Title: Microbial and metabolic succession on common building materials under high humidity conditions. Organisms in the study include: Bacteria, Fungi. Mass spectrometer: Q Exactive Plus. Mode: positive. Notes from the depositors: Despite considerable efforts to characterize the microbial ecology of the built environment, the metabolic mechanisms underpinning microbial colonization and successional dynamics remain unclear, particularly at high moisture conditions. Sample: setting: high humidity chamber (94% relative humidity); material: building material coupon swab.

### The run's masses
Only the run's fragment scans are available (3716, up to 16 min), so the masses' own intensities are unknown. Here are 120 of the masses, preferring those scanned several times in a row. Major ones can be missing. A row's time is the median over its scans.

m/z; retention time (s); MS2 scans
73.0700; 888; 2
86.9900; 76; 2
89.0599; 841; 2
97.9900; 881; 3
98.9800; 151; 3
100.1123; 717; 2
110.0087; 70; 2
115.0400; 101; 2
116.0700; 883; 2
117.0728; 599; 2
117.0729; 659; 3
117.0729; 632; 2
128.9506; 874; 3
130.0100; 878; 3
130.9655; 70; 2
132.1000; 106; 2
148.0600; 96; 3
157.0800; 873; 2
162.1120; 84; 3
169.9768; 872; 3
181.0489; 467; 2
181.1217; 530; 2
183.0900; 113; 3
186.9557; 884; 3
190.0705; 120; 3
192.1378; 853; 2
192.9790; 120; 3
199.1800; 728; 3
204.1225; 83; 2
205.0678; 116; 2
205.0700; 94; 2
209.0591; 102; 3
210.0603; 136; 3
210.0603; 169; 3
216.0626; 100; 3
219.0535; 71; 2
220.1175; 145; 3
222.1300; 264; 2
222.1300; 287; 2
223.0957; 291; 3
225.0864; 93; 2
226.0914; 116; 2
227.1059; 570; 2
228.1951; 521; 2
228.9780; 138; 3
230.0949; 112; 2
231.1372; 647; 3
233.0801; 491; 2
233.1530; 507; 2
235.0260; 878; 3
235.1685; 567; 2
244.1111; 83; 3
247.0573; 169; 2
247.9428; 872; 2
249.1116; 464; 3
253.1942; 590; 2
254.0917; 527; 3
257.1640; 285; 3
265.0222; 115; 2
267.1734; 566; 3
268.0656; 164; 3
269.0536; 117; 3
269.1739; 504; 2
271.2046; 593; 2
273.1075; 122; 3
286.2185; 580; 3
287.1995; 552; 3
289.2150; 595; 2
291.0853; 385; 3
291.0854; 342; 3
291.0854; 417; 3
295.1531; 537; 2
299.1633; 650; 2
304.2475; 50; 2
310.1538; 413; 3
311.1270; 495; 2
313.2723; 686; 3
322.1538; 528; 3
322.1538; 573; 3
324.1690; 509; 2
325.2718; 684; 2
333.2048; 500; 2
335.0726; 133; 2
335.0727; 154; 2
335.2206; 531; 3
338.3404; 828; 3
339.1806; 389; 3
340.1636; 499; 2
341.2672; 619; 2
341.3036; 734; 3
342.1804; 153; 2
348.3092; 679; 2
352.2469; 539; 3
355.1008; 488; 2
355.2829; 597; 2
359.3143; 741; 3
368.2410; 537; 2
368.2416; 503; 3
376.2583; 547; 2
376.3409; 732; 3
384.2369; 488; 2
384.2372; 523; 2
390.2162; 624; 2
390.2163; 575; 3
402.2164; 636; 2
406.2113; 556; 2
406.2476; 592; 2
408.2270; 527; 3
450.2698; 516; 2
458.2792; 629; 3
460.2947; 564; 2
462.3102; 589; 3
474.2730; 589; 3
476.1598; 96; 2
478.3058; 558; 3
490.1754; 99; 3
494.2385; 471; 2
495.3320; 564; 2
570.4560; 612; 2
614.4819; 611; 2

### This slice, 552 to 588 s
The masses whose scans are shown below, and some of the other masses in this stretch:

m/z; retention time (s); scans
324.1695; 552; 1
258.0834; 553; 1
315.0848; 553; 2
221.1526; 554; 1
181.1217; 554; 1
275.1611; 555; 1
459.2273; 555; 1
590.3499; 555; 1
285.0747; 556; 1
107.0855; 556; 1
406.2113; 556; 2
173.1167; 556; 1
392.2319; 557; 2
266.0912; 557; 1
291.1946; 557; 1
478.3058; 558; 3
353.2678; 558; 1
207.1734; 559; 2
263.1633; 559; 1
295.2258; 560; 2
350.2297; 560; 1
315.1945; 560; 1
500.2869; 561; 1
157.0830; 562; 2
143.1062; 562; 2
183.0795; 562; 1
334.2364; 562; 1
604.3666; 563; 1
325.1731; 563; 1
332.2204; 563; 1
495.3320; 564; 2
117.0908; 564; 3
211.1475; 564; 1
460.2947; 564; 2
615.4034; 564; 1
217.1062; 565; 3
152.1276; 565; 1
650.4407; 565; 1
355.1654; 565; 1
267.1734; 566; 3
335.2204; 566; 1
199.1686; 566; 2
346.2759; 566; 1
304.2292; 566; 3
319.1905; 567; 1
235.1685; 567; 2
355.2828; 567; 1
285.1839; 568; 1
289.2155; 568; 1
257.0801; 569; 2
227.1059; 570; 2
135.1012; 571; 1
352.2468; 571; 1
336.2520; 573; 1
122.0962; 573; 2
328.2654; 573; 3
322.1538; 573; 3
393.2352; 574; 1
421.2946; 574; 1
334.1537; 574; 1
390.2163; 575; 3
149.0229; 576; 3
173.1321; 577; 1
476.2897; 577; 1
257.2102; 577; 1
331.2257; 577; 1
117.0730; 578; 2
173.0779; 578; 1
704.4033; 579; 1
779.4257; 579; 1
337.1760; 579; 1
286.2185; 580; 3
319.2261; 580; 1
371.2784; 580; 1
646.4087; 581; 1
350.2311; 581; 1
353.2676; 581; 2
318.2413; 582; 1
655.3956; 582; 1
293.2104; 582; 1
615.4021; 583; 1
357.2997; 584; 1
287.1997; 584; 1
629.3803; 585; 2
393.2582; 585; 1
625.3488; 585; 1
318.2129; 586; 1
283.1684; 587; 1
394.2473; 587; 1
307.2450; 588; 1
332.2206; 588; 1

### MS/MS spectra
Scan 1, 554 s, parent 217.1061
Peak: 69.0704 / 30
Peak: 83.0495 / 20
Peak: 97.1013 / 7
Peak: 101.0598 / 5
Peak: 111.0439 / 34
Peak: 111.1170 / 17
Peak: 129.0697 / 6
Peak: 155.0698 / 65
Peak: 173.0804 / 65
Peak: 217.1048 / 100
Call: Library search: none. Ranked ion formulas (unconfirmed): C10H17O5+, score 0.83. If right, neutral C10H16O5, [M+H]+. By mass alone: 129.0697 C10H9+, 111.1170 C8H15+, 97.1013 C7H13+, 83.0495 C5H7O+, 69.0704 C5H9+.

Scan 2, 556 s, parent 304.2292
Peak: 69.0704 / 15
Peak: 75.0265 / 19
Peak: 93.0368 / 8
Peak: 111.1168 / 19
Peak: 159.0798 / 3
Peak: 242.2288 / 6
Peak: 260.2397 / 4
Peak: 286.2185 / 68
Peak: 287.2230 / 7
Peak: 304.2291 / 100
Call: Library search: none. Ranked ion formulas (unconfirmed): C16H34NO2S+, score 0.61. If right, neutral C16H33NO2S, [M+H]+. Precursor loses H2O to 286.2185. By mass alone: 111.1168 C8H15+, 69.0704 C5H9+.

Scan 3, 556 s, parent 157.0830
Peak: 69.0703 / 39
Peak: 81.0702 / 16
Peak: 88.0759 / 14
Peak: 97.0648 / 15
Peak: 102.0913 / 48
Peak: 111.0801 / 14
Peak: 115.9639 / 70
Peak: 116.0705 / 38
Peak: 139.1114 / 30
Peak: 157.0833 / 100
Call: The ion is C6H14NaO3+. This ion alone may not settle the call. Much of the strong signal is not assigned to this ion.

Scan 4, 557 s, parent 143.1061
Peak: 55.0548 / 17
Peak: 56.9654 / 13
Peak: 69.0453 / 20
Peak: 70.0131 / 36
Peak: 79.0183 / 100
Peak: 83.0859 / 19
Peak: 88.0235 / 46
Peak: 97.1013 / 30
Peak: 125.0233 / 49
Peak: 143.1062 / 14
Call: C8H15O2+; most likely C8H14O2 as [M+H]+. No structure assigned. Much of the strong signal is not assigned to this ion.

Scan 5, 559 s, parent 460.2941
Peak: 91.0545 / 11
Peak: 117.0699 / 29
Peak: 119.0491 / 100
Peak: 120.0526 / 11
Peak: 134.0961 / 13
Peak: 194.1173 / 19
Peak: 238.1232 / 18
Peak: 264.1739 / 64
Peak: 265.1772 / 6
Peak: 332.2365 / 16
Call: C29H38N3O2+; most likely C29H37N3O2 as [M+H]+. No structure assigned. (p = 0.79)

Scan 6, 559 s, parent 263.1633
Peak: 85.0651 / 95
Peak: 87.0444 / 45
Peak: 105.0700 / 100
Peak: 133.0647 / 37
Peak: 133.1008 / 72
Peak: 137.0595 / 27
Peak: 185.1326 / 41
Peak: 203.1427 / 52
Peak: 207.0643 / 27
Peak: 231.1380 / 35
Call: The ion is C16H23O3+. May be an in-source fragment. (p = 1.00)

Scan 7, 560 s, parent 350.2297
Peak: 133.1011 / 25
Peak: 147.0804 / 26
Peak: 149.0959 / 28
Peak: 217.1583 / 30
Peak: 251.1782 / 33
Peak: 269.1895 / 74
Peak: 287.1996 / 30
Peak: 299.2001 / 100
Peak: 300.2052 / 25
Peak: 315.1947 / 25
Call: C20H32NO4+; most likely C20H28O4 as [M+NH4]+. No structure assigned. (p = 0.98). Class: Prenol lipids.
Possible structures for C20H28O4 [M+NH4]+ (probability):
  6% CC(C)c1ccc2c(c1)C(OO)CC1C(C)(C(=O)O)CCCC21C
  6% CC(C)(O)c1ccc2c(c1)C(O)CC1C(C)(C(=O)O)CCCC21C
  88% none of these

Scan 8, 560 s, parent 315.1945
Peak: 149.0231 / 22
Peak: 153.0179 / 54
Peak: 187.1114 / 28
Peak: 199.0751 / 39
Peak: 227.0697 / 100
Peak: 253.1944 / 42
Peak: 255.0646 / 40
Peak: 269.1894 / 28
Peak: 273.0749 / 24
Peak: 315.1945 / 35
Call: The ion is C20H27O3+.

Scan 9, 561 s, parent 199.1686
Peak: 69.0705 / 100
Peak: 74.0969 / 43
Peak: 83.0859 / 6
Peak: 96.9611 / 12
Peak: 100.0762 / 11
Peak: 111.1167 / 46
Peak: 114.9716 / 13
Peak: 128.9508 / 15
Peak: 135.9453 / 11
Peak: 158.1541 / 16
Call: C12H23O2+; most likely C12H22O2 as [M+H]+. No structure assigned. (p = 0.88)

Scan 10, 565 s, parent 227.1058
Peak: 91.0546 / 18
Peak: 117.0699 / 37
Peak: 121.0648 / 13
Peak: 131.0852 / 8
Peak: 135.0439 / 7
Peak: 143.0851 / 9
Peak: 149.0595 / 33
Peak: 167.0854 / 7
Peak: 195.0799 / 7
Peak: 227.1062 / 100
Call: The ion is C15H15O2+. (p = 1.00)

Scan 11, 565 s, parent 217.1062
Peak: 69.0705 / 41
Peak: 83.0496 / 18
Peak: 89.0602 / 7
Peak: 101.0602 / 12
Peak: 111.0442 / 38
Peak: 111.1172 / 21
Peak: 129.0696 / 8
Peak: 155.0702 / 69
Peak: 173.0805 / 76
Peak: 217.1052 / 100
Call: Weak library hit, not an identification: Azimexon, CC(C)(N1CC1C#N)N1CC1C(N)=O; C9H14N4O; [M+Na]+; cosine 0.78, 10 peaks. Ranked ion formulas (unconfirmed): C10H17O5+, score 0.84; C9H14N4NaO+, score 0.15. If right, neutral C10H16O5, [M+H]+. By mass alone: 111.1172 C8H15+, 111.0442 C6H7O2+, 101.0602 C5H9O2+, 83.0496 C5H7O+, 69.0705 C5H9+.

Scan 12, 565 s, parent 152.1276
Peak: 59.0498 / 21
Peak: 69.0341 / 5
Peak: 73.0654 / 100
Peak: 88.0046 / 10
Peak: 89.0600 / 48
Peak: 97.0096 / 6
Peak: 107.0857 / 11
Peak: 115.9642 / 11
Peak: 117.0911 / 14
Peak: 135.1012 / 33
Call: Likely 2-(2-Ethoxyethoxy)ethanol, CCOCCOCCO (C6H14O3, [M+NH4]+). (p = 0.77). Class: Organooxygen compounds.
Possible structures for C6H14O3 [M+NH4]+ (probability):
  77% 2-(2-Ethoxyethoxy)ethanol, CCOCCOCCO
  23% none of these

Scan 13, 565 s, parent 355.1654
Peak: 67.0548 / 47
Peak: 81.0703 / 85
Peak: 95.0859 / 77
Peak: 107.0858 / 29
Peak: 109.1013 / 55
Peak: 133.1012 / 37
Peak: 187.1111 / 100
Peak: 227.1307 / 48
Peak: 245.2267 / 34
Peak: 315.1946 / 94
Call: C20H28KO3+; most likely C20H28O3 as [M+K]+. No structure assigned. (p = 0.89)

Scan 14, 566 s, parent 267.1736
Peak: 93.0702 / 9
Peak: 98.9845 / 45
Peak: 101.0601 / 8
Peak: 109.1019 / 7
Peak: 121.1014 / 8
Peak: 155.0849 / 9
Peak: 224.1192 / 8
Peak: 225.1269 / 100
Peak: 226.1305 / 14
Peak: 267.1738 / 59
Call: C19H23O+; most likely C19H22O as [M+H]+. No structure assigned. (p = 0.70)

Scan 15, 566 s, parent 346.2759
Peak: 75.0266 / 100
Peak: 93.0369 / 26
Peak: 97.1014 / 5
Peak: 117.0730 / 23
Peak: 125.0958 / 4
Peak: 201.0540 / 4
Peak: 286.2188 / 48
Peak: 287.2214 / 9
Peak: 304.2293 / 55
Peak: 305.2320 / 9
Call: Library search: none. Ranked ion formulas (unconfirmed): C19H40NO2S+, score 0.14. Precursor loses C3H6 to 304.2293.

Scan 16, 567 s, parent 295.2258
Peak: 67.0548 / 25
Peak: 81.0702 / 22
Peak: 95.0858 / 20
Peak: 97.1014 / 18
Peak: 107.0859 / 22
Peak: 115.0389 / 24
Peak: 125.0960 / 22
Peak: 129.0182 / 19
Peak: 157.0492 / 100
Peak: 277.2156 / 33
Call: Ion formula probably C18H31O3+. (p = 0.80)

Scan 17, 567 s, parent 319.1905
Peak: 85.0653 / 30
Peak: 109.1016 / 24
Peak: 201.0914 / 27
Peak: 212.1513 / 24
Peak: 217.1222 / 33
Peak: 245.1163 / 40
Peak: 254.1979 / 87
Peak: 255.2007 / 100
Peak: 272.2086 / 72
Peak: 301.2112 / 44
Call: The ion is C19H27O4+. This scan alone may not settle the call.

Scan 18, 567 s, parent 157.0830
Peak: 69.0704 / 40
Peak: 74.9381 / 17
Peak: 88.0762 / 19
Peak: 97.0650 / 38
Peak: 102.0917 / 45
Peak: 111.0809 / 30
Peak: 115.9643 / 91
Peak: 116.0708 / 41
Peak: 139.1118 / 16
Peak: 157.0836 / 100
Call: Ion formula probably C6H14NaO3+. This ion alone may not settle the call.

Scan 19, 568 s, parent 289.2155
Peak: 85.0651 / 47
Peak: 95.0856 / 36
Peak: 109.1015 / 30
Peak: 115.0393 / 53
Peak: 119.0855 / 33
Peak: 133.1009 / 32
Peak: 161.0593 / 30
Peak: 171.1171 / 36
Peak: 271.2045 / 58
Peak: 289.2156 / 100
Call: The ion is C19H29O2+. (p = 1.00)

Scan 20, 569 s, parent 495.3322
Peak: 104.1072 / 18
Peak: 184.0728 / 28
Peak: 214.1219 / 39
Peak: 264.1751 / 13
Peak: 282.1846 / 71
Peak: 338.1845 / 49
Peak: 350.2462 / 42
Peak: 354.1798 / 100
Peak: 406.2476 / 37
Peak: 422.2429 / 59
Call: [M+NH4]+ of C29H39N3O3; a weak lead is 29-hydroxyechinulin, C=CC(C)(C)c1[nH]c2c(CC=C(C)CO)cc(CC=C(C)C)cc2c1CC1NC(=O)C(C)NC1=O or something close to it. (p = 0.51).
Possible structures for C29H39N3O3 [M+NH4]+ (probability):
  11% 29-hydroxyechinulin, C=CC(C)(C)c1[nH]c2c(CC=C(C)CO)cc(CC=C(C)C)cc2c1CC1NC(=O)C(C)NC1=O
  89% none of these

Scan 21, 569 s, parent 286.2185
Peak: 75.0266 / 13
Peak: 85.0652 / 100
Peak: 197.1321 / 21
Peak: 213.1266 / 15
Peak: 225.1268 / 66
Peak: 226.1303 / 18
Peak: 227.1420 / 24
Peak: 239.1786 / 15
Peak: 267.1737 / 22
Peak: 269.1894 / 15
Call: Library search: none. No formula scored well. By mass alone: 85.0652 C5H9O+.

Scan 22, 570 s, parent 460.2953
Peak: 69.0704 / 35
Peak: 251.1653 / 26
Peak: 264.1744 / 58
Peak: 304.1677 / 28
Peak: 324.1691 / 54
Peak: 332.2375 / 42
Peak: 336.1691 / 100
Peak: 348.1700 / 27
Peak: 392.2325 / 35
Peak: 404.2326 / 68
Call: Comes out with scan 20, and together they fit one molecule, C29H39N3O3, as [M+NH4]+ there and [M+H-H2O]+ here. The ion is then C29H38N3O2+.
Possible structures for C29H37N3O2 [M+H]+ (probability):
  14% Cristatin A, C=CC(C)(C)c1[nH]c2c(CC=C(C)C)c(CC=C(C)C)ccc2c1C=C1NC(=O)C(C)NC1=O
  10% C=CC(C)(C)c1[nH]c2c(C=CC(=C)C)cc(CC=C(C)C)cc2c1CC1N=C(O)C(C)N=C1O (in silico)
  76% none of these

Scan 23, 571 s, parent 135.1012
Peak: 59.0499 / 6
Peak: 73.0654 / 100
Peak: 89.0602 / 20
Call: Likely 2-(2-Ethoxyethoxy)ethanol, CCOCCOCCO (C6H14O3, [M+H]+). (p = 0.80). Class: Organooxygen compounds.
Possible structures for C6H14O3 [M+H]+ (probability):
  80% 2-(2-Ethoxyethoxy)ethanol, CCOCCOCCO
  20% none of these

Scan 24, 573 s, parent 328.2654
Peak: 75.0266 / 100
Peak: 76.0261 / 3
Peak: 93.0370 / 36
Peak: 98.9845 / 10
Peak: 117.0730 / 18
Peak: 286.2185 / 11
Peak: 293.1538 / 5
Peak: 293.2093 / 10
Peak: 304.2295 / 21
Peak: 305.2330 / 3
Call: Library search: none. Ranked ion formulas (unconfirmed): C19H38NOS+, score 0.42. Precursor loses C3H6 to 286.2185.

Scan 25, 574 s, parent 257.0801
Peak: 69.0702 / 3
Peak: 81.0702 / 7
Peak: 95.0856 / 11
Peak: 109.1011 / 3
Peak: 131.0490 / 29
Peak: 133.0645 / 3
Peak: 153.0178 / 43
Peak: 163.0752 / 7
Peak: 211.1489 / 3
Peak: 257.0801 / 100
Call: Likely Pinocembrin, O=C1CC(c2ccccc2)Oc2cc(O)cc(O)c21 (C15H12O4, [M+H]+). (p = 0.77). Class: Flavonoids.
Possible structures for C15H12O4 [M+H]+ (probability):
  77% Pinocembrin, O=C1CC(c2ccccc2)Oc2cc(O)cc(O)c21
  6% Pinocembrin chalcone, O=C(C=Cc1ccccc1)c1c(O)cc(O)cc1O
  17% none of these

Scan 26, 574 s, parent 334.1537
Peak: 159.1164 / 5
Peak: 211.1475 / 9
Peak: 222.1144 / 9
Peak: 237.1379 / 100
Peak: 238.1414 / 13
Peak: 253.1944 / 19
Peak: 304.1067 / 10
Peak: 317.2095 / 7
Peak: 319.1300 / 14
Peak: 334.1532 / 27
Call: The ion is C20H20N3O2+. May be an in-source fragment. (p = 0.94)

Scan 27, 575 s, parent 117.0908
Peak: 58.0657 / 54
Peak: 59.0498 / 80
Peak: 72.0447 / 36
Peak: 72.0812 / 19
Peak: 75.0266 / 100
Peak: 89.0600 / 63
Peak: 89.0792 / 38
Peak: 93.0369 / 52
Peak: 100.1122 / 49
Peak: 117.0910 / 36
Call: Ion formula probably C6H13O2+. Much of the strong signal is not assigned to this ion.

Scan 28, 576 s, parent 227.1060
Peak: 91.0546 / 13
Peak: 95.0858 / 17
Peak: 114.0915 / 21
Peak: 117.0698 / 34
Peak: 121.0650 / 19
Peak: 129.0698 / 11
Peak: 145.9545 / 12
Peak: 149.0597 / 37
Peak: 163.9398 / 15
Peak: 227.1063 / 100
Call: Tentatively Pinosylvin methyl ether, COc1cc(O)cc(C=Cc2ccccc2)c1 (C15H14O2, [M+H]+). (p = 0.51).
Possible structures for C15H14O2 [M+H]+ (probability):
  51% Pinosylvin methyl ether, COc1cc(O)cc(C=Cc2ccccc2)c1
  49% none of these

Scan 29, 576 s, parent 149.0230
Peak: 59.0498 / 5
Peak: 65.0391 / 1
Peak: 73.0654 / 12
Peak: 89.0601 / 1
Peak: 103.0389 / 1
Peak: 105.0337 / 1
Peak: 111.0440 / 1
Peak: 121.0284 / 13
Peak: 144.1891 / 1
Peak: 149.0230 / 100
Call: The ion is C8H5O3+.

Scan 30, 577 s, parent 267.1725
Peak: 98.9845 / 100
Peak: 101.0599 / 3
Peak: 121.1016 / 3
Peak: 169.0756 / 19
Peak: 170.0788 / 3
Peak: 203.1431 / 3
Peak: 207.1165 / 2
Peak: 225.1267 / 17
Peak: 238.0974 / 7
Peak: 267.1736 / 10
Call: Ion formula probably C19H23O+. This scan alone may not settle the call. Much of the strong signal is not assigned to this ion.

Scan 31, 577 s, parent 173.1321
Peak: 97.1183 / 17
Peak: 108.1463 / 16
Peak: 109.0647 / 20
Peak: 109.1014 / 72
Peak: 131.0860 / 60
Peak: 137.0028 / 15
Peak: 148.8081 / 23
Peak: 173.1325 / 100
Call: The ion is C13H17+. (p = 0.97)

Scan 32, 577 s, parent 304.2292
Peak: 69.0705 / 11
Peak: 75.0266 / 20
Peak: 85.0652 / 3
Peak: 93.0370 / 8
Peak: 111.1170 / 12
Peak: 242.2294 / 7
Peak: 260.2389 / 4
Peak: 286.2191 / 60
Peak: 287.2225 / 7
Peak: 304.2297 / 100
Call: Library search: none. Ranked ion formulas (unconfirmed): C16H34NO2S+, score 0.56. If right, neutral C16H33NO2S, [M+H]+. Precursor loses H2O to 286.2191. By mass alone: 111.1170 C8H15+, 69.0705 C5H9+.

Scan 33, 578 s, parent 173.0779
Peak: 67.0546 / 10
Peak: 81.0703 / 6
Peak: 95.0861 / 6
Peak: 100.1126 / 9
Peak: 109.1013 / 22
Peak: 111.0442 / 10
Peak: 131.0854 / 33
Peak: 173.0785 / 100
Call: Ion formula probably C6H14NaO4+. This scan alone may not settle the call.

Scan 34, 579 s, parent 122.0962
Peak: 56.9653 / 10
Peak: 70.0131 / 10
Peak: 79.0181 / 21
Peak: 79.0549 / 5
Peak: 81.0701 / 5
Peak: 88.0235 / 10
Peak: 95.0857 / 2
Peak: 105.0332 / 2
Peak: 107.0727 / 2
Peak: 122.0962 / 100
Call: The ion is C8H12N+. This scan alone may not settle the call.

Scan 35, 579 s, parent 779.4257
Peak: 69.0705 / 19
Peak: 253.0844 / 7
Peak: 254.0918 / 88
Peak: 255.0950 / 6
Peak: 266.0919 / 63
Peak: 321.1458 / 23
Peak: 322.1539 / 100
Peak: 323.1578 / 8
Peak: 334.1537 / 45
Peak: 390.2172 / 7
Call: The ion is C48H55N6O4+. (p = 0.98). Class: Indoles and derivatives.
Possible structures for C24H27N3O2 [2M+H]+ (probability):
  21% C=CC(C)(C)c1[nH]c2cc(CC=C(C)C)ccc2c1C=c1nc(O)c(=C)nc1O
  7% C=CC(C)(C)c1[nH]c2ccc(CC=C(C)C)cc2c1C=c1nc(O)c(=C)[nH]c1=O
  6% C=CC(C)(C)c1[nH]c2c(CC=C(C)C)cccc2c1C=c1nc(O)c(=C)[nH]c1=O
  66% none of these

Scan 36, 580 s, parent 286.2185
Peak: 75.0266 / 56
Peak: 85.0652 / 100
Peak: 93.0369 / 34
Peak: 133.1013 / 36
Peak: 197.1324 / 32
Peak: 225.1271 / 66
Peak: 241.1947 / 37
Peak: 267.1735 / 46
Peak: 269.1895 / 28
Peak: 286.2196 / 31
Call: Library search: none. No formula scored well. By mass alone: 133.1013 C10H13+, 85.0652 C5H9O+.

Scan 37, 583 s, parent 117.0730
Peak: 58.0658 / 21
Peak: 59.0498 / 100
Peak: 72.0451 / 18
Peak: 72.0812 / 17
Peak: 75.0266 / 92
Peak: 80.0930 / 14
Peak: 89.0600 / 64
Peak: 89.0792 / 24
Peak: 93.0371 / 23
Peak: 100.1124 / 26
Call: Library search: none. No formula scored well. Precursor loses CO to 89.0792, C3H6 to 75.0266.

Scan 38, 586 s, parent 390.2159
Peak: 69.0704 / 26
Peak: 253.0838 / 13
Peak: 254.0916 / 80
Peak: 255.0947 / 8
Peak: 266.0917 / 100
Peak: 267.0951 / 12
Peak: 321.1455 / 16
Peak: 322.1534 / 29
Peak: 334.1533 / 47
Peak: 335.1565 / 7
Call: C24H28N3O2+; most likely C24H27N3O2 as [M+H]+. No structure assigned. (p = 1.00). Class: Indoles and derivatives.
Possible structures for C24H27N3O2 [M+H]+ (probability):
  12% C=CC(C)(C)c1[nH]c2c(CC=C(C)C)cccc2c1C=c1nc(O)c(=C)[nH]c1=O
  10% C=CC(C)(C)c1[nH]c2cc(CC=C(C)C)ccc2c1C=c1nc(O)c(=C)nc1O
  7% C=CC(C)(C)c1[nH]c2ccc(CC=C(C)C)cc2c1C=c1nc(O)c(=C)[nH]c1=O
  71% none of these

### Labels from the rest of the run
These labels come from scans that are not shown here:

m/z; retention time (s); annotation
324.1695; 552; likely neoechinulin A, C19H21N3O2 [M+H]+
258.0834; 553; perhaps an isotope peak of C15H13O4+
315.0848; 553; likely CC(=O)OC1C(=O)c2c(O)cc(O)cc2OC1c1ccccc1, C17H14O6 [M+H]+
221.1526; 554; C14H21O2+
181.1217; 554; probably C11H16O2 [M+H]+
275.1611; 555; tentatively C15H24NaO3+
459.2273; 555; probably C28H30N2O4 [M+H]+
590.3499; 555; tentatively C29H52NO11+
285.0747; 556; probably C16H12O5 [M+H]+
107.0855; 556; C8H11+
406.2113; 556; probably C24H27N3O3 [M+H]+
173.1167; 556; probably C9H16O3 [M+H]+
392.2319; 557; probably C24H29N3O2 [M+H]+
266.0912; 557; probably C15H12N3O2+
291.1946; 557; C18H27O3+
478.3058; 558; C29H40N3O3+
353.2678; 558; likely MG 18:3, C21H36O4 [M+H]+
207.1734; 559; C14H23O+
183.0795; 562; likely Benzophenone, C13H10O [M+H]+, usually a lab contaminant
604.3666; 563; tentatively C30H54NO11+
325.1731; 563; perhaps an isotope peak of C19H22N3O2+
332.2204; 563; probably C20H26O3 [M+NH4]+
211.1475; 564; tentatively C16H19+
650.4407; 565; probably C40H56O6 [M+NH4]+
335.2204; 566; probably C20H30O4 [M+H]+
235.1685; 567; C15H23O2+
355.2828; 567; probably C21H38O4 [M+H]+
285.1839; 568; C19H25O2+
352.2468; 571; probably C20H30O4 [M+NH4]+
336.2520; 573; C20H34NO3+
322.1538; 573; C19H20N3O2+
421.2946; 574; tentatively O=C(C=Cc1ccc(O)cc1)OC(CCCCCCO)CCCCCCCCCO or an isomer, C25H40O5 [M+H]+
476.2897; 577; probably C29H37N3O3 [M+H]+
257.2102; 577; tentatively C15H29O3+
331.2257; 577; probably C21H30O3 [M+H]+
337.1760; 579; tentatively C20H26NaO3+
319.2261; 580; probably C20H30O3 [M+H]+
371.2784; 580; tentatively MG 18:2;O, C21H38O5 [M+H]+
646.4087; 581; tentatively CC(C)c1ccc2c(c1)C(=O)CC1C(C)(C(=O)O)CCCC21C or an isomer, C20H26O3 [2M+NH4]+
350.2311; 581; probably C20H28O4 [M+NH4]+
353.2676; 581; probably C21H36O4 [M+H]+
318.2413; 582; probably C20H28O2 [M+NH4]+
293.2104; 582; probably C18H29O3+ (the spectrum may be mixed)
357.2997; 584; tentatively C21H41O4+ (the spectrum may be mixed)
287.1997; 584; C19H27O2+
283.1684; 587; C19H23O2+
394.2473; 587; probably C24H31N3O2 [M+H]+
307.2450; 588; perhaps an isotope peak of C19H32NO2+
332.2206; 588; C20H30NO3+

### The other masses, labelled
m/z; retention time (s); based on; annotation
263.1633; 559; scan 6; C16H23O3+
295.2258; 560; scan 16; tentatively C18H31O3+
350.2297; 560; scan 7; probably C20H28O4 [M+NH4]+
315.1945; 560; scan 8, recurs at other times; probably C20H27O3+ (perhaps background, or a peak's tail)
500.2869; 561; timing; probably [M+Na]+ of the molecule that gives 495.3320 (tentatively 29-hydroxyechinulin or an isomer)
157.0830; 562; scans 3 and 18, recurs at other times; probably C6H14NaO3+ (the spectrum may be mixed) (perhaps background, or a peak's tail)
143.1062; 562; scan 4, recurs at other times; probably C8H14O2 [M+H]+ (the spectrum may be mixed) (perhaps background, or a peak's tail)
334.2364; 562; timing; probably [M+NH4]+ of the molecule that gives 355.1654 (C20H28O3)
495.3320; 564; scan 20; tentatively 29-hydroxyechinulin or an isomer, C29H39N3O3 [M+NH4]+
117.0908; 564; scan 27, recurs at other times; tentatively C6H13O2+ (the spectrum may be mixed) (perhaps background, or a peak's tail)
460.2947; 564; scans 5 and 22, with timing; probably [M+H-H2O]+ of the molecule that gives 495.3320 (tentatively 29-hydroxyechinulin or an isomer)
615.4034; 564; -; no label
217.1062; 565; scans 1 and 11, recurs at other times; no label (perhaps background, or a peak's tail)
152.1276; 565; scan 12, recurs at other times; likely 2-(2-Ethoxyethoxy)ethanol, C6H14O3 [M+NH4]+, usually a lab contaminant (perhaps background, or a peak's tail)
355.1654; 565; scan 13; probably C20H28O3 [M+K]+
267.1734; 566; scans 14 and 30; probably C19H22O [M+H]+
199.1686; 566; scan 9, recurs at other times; probably C12H22O2 [M+H]+ (perhaps background, or a peak's tail)
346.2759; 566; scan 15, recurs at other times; no label (perhaps background, or a peak's tail)
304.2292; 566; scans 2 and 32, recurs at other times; no label (perhaps background, or a peak's tail)
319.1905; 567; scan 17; probably C19H27O4+
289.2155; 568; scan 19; C19H29O2+
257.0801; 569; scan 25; likely Pinocembrin, C15H12O4 [M+H]+
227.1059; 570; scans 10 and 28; tentatively Pinosylvin methyl ether, C15H14O2 [M+H]+
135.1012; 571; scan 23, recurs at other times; likely 2-(2-Ethoxyethoxy)ethanol, C6H14O3 [M+H]+, usually a lab contaminant (perhaps background, or a peak's tail)
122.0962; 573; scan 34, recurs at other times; probably C8H12N+ (perhaps background, or a peak's tail)
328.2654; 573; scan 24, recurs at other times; no label (perhaps background, or a peak's tail)
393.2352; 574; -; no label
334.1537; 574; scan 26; probably C20H20N3O2+
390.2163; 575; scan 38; probably C24H27N3O2 [M+H]+
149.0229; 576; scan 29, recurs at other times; probably C8H5O3+ (perhaps background, or a peak's tail)
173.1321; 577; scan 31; C13H17+
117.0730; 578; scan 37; no label
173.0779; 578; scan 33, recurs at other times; tentatively C6H14NaO4+ (perhaps background, or a peak's tail)
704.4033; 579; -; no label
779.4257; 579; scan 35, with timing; probably [2M+H]+ of the molecule that gives 390.2163 (C24H27N3O2)
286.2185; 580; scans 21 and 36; no label
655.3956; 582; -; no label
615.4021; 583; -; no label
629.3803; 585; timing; probably [2M+H]+ of the molecule that gives 646.4087 (tentatively CC(C)c1ccc2c(c1)C(=O)CC1C(C)(C(=O)O)CCCC21C or an isomer)
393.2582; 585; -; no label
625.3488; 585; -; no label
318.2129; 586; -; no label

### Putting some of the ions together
- At 564 s, 3 masses probably come from one molecule, tentatively 29-hydroxyechinulin or an isomer (C29H39N3O3): 495.3320 [M+NH4]+, 500.2869 [M+Na]+ and 460.2947 [M+H-H2O]+.
- At 565 s, 2 masses probably come from one molecule, C20H28O3: 355.1654 [M+K]+ and 334.2364 [M+NH4]+.
- At 575 s, 2 masses probably come from one molecule, C24H27N3O2: 390.2163 [M+H]+ and 779.4257 [2M+H]+.
- At 581 s, 2 masses probably come from one molecule, tentatively CC(C)c1ccc2c(c1)C(=O)CC1C(C)(C(=O)O)CCCC21C or an isomer (C20H26O3): 646.4087 [2M+NH4]+ and 629.3803 [2M+H]+.